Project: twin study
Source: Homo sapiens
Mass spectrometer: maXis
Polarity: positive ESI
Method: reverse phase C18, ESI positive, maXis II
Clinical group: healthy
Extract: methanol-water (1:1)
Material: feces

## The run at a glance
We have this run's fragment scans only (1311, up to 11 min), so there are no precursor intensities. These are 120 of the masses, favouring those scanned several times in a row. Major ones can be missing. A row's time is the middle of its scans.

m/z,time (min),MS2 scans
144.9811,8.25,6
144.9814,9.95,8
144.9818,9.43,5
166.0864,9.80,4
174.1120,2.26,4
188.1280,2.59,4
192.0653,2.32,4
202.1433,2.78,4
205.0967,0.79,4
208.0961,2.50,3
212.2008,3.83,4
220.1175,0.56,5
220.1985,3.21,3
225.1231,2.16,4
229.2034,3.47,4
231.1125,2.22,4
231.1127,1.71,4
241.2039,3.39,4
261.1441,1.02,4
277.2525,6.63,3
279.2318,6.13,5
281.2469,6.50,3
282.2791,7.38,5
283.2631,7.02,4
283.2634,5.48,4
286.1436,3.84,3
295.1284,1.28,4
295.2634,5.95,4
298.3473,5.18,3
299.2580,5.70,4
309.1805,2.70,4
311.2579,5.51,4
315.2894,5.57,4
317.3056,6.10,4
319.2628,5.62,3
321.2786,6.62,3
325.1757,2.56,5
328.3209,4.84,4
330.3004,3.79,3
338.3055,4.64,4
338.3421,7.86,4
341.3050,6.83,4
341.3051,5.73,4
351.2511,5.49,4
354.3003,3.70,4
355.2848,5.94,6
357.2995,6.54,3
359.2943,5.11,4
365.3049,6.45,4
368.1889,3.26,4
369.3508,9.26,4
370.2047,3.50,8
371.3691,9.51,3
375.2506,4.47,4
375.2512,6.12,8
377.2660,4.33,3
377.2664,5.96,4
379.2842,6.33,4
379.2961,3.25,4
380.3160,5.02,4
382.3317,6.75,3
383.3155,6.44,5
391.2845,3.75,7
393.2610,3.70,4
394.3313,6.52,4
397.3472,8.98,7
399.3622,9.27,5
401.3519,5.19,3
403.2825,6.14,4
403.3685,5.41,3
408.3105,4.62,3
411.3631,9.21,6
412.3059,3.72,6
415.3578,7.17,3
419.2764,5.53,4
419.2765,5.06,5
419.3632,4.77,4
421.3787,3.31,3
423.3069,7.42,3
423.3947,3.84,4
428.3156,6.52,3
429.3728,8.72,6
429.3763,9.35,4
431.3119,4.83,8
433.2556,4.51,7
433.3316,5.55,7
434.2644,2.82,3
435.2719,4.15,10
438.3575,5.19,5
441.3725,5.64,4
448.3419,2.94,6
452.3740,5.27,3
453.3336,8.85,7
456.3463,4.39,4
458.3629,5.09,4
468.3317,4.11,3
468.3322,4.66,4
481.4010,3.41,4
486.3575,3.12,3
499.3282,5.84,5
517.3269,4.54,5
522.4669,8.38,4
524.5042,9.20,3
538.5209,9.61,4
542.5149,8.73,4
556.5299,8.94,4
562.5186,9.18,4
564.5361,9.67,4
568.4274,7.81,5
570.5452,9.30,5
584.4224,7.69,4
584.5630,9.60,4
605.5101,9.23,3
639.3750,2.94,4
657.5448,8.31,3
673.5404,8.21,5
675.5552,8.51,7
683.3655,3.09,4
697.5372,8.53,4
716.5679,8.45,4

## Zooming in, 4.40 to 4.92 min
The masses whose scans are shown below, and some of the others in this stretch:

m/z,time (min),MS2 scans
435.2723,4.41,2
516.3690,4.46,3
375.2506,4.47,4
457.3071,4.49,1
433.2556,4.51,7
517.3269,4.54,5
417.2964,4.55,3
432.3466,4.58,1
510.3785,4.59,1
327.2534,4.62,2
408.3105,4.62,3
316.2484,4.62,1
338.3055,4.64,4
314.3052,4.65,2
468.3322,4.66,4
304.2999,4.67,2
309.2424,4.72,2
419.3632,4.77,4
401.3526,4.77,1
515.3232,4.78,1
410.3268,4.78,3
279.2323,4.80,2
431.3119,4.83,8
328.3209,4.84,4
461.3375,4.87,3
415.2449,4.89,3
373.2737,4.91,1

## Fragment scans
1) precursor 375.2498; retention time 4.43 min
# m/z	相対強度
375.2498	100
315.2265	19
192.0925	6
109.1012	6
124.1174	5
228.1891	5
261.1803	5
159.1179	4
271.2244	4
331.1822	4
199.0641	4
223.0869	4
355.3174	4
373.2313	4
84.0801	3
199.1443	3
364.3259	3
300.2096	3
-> Neutral losses: C2H4O2 to 315.2265. Low-mass fragments fit 109.1012 C8H13+, 84.0801 C5H10N+.

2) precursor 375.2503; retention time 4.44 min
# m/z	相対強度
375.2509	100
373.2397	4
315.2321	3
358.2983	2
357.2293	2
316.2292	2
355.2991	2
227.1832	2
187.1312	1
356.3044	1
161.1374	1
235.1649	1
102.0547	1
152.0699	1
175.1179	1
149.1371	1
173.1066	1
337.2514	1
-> Tentative composition C21H36NaO4+. This ion alone may not settle the call.

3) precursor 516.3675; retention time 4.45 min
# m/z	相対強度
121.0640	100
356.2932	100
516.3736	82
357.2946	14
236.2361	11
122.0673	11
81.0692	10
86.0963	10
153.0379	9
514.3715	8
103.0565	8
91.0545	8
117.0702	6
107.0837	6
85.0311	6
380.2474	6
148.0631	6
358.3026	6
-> Low-mass fragments fit 117.0702 C9H9+, 91.0545 C7H7+, 86.0963 C5H12N+, 81.0692 C6H9+.

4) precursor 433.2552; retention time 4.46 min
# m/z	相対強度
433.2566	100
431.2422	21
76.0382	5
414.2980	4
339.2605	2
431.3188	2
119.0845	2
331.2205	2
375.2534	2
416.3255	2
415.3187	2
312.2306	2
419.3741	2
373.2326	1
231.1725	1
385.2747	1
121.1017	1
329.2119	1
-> Tentative composition C23H38NaO6+. The call may need more than this one scan.

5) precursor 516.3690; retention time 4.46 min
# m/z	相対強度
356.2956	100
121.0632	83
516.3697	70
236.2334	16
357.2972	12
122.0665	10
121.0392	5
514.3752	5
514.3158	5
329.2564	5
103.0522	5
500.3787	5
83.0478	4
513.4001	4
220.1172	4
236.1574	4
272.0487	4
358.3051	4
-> Tentative composition C31H50NO5+. This scan alone may not settle the call.
Peak assignments:
- 83.0478: C5H7O+
- 121.0632: C8H9O+
- 220.1172: C9H18NO5+
- 356.2956: C24H38NO+
- 516.3697: C31H50NO5+ precursor

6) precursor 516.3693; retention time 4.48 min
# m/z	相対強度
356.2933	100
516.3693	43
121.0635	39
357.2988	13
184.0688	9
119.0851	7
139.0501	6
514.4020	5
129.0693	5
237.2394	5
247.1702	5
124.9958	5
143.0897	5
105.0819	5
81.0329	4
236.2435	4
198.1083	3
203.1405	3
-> Tentative composition C31H50NO5+. This scan alone may not settle the call.
Peak assignments:
- 119.0851: C9H11+
- 121.0635: C8H9O+
- 129.0693: C10H9+
- 356.2933: C24H38NO+
- 516.3693: C31H50NO5+ precursor

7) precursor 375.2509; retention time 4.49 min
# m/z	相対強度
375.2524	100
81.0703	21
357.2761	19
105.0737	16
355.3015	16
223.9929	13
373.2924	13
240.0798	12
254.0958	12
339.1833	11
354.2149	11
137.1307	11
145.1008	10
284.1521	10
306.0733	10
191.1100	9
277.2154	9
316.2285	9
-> Low-mass fragments fit 145.1008 C11H13+, 81.0703 C6H9+.

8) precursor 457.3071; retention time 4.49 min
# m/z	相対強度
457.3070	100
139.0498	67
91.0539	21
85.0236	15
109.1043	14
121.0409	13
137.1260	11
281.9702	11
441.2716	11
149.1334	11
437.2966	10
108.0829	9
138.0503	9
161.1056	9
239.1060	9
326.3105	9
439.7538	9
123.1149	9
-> Low-mass fragments fit 91.0539 C7H7+.

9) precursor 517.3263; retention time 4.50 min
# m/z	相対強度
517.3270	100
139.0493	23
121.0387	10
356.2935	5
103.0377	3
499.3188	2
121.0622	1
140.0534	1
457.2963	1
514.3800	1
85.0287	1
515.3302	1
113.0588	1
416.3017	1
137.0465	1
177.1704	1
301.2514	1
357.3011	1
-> Low-mass fragments fit 139.0493 C6H7N2O2+, 103.0377 C4H7O3+.

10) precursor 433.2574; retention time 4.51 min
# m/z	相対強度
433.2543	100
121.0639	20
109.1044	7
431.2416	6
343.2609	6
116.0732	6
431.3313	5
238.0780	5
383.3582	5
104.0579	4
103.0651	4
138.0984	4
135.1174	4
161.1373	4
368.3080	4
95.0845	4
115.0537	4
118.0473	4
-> Low-mass fragments fit 135.1174 C10H15+, 115.0537 C9H7+, 95.0845 C7H11+.

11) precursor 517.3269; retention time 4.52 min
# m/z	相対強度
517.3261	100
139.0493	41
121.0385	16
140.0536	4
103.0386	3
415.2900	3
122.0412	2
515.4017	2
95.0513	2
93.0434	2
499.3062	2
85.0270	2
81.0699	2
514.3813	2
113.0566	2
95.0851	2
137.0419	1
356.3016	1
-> Low-mass fragments fit 139.0493 C6H7N2O2+, 103.0386 C4H7O3+.

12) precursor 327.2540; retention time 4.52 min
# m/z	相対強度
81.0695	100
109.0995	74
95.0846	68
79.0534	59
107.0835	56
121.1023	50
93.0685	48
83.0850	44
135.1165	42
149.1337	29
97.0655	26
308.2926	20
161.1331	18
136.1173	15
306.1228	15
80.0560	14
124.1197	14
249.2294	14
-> Tentative composition C19H35O4+. This scan alone may not settle the call.

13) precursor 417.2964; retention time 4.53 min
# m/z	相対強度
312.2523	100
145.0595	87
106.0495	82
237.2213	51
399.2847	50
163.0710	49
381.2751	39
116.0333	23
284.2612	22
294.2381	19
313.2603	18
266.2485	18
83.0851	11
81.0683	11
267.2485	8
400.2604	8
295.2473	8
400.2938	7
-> Ion C21H41N2O6+, likely [M+H]+ of C21H40N2O6; structure open. Likely class: Carboxylic acids and derivatives.
Candidates for C21H40N2O6 [M+H]+, with the chance of each:
- CCCCCCCCCCCCCC(O)CC(=O)NCC(=O)NC(CO)C(=O)O (in silico), p=0.15
- CC(C)CCCCCCCCCCC(O)CC(=O)NCC(=O)NC(CO)C(=O)O (in silico), p=0.06
- other, p=0.79
Peak assignments:
- 83.0851: C6H11+
- 106.0495: C3H8NO3+
- 116.0333: C4H6NO3+
- 145.0595: C5H9N2O3+
- 163.0710: C5H11N2O4+
- 237.2213: C16H29O+
- 266.2485: C17H32NO+
- 312.2523: C18H34NO3+
- 381.2751: C21H37N2O4+ (2 H2O lost)
- 399.2847: C21H39N2O5+ (H2O lost)

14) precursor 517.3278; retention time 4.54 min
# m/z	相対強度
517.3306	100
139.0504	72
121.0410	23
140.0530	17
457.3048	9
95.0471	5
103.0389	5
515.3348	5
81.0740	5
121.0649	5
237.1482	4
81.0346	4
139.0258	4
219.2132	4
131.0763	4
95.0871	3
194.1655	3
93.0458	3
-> Neutral losses: C2H4O2 to 457.3048. Low-mass fragments fit 121.0649 C8H9O+, 103.0389 C4H7O3+.

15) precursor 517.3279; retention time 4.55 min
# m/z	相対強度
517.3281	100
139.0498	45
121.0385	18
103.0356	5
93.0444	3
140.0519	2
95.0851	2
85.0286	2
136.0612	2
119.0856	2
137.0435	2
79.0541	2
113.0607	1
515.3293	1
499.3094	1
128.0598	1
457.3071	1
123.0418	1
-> Low-mass fragments fit 95.0851 C7H11+, 85.0286 C4H5O2+.

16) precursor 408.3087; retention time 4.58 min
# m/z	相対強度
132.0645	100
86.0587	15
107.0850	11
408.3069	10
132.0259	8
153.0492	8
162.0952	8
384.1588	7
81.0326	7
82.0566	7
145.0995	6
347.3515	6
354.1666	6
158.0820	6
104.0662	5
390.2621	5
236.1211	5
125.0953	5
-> Tentative composition C24H42NO4+.
Peak assignments:
- 81.0326: C5H5O+
- 86.0587: C4H8NO+
- 107.0850: C8H11+
- 125.0953: C8H13O+
- 132.0645: C5H10NO3+
- 145.0995: C11H13+
- 408.3069: C24H42NO4+ precursor

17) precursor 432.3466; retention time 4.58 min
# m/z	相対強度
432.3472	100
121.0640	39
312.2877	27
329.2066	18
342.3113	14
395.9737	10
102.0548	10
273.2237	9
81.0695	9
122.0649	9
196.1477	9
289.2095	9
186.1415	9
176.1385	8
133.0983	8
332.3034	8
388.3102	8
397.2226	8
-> Tentative composition C27H46NO3+.

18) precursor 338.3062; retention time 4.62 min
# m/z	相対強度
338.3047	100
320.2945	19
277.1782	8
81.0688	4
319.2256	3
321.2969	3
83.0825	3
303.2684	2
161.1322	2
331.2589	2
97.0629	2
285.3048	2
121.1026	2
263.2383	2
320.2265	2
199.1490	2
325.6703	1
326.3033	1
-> Tentative composition C21H40NO2+.
Peak assignments:
- 81.0688: C6H9+
- 161.1322: C12H17+
- 303.2684: C21H35O+ (H2O + NH3 lost)
- 320.2945: C21H38NO+ (H2O lost)
- 338.3047: C21H40NO2+ precursor

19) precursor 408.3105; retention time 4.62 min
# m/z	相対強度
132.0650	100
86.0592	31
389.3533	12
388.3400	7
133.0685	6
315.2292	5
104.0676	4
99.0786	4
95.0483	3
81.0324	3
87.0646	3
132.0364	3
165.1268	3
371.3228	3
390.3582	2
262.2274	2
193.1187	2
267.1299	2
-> Ion C24H42NO4+, likely [M+H]+ of C24H41NO4; structure open.
Peak assignments:
- 86.0592: C4H8NO+
- 132.0650: C5H10NO3+
- 315.2292: C21H31O2+

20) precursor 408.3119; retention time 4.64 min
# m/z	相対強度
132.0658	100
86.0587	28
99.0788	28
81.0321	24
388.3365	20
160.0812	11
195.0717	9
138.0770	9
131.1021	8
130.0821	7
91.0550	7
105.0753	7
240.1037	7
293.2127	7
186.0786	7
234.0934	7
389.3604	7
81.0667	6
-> Tentative composition C24H42NO4+.
Peak assignments:
- 81.0321: C5H5O+
- 86.0587: C4H8NO+
- 91.0550: C7H7+
- 132.0658: C5H10NO3+

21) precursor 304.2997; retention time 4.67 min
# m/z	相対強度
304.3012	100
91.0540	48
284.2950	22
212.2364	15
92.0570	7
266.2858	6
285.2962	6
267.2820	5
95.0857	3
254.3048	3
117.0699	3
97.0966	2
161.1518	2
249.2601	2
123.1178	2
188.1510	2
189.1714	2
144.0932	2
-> Low-mass fragments fit 95.0857 C7H11+, 91.0540 C7H7+.

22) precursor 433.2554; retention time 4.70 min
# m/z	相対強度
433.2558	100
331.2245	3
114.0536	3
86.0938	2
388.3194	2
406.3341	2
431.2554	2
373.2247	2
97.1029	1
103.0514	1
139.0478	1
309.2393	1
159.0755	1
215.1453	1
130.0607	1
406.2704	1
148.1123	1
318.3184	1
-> Low-mass fragments fit 159.0755 C6H11N2O3+, 148.1123 C10H14N+.

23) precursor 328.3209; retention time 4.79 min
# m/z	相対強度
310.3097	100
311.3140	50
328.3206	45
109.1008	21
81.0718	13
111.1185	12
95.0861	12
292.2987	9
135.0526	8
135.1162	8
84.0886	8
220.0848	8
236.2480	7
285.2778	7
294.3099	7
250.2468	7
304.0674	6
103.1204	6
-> Ion C20H42NO2+, likely [M+H]+ of C20H41NO2; structure open.
Peak assignments:
- 95.0861: C7H11+
- 109.1008: C8H13+
- 135.1162: C10H15+
- 285.2778: C18H37O2+ (C2H5N lost)
- 292.2987: C20H38N+ (2 H2O lost)
- 310.3097: C20H40NO+ (H2O lost)
- 328.3206: C20H42NO2+ precursor

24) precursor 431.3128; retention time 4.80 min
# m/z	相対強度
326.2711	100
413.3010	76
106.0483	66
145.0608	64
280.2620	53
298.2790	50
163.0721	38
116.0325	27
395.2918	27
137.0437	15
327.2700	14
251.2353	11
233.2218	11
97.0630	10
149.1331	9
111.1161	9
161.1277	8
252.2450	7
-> Ion C22H43N2O6+, likely [M+H]+ of C22H42N2O6; structure open. Likely class: Carboxylic acids and derivatives.
Candidates for C22H42N2O6 [M+H]+, with the chance of each:
- N-3-hydroxy-13-methyl-hexadecanoyl glycyl-serine, CC(C)CCCCCCCCCCCC(O)CC(=O)NCC(=O)NC(CO)C(=O)O, p=0.46
- CCCCCCCCCCCCCCC(O)CC(=O)NCC(=O)NC(CO)C(=O)O (in silico), p=0.04
- other, p=0.50
Peak assignments:
- 106.0483: C3H8NO3+
- 111.1161: C8H15+
- 137.0437: C4H9O5+
- 145.0608: C5H9N2O3+
- 161.1277: C7H17N2O2+
- 233.2218: C12H29N2O2+
- 251.2353: C17H31O+
- 280.2620: C18H34NO+
- 413.3010: C22H41N2O5+ (H2O lost)

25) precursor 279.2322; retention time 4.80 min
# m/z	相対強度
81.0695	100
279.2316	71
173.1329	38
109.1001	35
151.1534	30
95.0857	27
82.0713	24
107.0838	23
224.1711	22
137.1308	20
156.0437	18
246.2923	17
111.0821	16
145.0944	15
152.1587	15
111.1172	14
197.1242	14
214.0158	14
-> The ion is C18H31O2+.

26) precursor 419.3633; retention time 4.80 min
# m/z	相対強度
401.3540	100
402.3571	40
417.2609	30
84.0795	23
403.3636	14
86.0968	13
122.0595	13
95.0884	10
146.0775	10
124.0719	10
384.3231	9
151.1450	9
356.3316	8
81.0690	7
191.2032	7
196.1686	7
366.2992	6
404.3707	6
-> Tentative composition C26H47N2O2+.

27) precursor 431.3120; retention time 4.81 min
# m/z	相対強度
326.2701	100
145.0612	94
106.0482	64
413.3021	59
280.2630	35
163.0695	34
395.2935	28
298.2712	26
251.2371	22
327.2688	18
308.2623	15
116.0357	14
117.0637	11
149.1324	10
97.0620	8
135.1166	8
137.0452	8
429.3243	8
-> Ion C22H43N2O6+, likely [M+H]+ of C22H42N2O6; structure open. Likely class: Carboxylic acids and derivatives.
Candidates for C22H42N2O6 [M+H]+, with the chance of each:
- N-3-hydroxy-13-methyl-hexadecanoyl glycyl-serine, CC(C)CCCCCCCCCCCC(O)CC(=O)NCC(=O)NC(CO)C(=O)O, p=0.46
- CCCCCCCCCCCCCCC(O)CC(=O)NCC(=O)NC(CO)C(=O)O (in silico), p=0.04
- other, p=0.50
Peak assignments:
- 106.0482: C3H8NO3+
- 116.0357: C7H4N2+•
- 135.1166: C10H15+
- 145.0612: C5H9N2O3+
- 149.1324: C11H17+
- 163.0695: C5H11N2O4+
- 251.2371: C17H31O+
- 280.2630: C18H34NO+
- 298.2712: C18H36NO2+
- 413.3021: C22H41N2O5+ (H2O lost)

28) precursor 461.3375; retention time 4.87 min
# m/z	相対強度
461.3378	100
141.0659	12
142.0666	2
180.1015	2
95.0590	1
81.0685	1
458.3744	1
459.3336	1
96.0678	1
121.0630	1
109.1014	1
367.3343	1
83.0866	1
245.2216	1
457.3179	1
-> Tentative composition C27H45N2O4+. This scan alone may not settle the call.
Candidates for C27H44N2O4 [M+H]+, with the chance of each:
- CCCCCCCCC=CCCCCCCCC(=O)OCC1COC(C)(c2cnccn2)O1, p=0.14
- CCCCCCCCC=CCCCCCCCC(=O)OC1COC(C)(c2cnccn2)OC1, p=0.11
- other, p=0.75
Peak assignments:
- 81.0685: C6H9+
- 95.0590: C5H7N2+
- 109.1014: C8H13+
- 141.0659: C6H9N2O2+
- 180.1015: C10H14NO2+
- 245.2216: C13H29N2O2+

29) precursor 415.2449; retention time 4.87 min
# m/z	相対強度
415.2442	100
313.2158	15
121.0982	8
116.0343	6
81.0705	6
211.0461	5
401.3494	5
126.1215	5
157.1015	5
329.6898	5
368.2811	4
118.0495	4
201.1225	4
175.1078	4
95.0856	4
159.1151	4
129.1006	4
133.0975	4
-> Low-mass fragments fit 157.1015 C12H13+, 118.0495 C4H8NO3+, 116.0343 C4H6NO3+, 95.0856 C7H11+, 81.0705 C6H9+.

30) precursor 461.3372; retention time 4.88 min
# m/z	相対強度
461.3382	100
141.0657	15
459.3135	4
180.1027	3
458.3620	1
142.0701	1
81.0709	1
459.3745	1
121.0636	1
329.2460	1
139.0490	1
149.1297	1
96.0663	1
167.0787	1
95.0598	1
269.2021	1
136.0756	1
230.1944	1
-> Tentative composition C27H45N2O4+. This scan alone may not settle the call.
Candidates for C27H44N2O4 [M+H]+, with the chance of each:
- CCCCCCCCC=CCCCCCCCC(=O)OCC1COC(C)(c2cnccn2)O1, p=0.14
- CCCCCCCCC=CCCCCCCCC(=O)OC1COC(C)(c2cnccn2)OC1, p=0.11
- other, p=0.75
Peak assignments:
- 121.0636: C8H9O+
- 139.0490: C6H7N2O2+
- 141.0657: C6H9N2O2+
- 329.2460: C22H33O2+
- 461.3382: C27H45N2O4+ precursor

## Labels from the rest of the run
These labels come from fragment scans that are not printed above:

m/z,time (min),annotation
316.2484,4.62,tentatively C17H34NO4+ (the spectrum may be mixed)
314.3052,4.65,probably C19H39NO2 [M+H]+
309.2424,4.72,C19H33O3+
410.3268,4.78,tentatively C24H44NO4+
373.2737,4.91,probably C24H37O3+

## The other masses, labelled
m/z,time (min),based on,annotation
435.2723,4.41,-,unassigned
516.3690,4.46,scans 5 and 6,tentatively C31H50NO5+
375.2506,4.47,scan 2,tentatively C21H36NaO4+
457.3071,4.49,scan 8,unassigned
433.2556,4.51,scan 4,tentatively C23H38NaO6+
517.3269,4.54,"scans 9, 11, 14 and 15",unassigned
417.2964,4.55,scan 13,probably C21H40N2O6 [M+H]+
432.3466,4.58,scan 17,tentatively C27H46NO3+
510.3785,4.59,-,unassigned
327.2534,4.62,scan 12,tentatively C19H35O4+
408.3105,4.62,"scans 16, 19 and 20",probably C24H41NO4 [M+H]+
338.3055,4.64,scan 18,tentatively C21H40NO2+
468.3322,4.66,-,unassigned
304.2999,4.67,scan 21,unassigned
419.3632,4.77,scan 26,tentatively C26H47N2O2+
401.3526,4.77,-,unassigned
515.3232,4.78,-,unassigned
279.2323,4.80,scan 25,probably C18H31O2+
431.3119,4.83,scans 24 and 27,probably C22H42N2O6 [M+H]+
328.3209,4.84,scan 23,probably C20H41NO2 [M+H]+
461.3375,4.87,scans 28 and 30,tentatively C27H45N2O4+
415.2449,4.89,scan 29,unassigned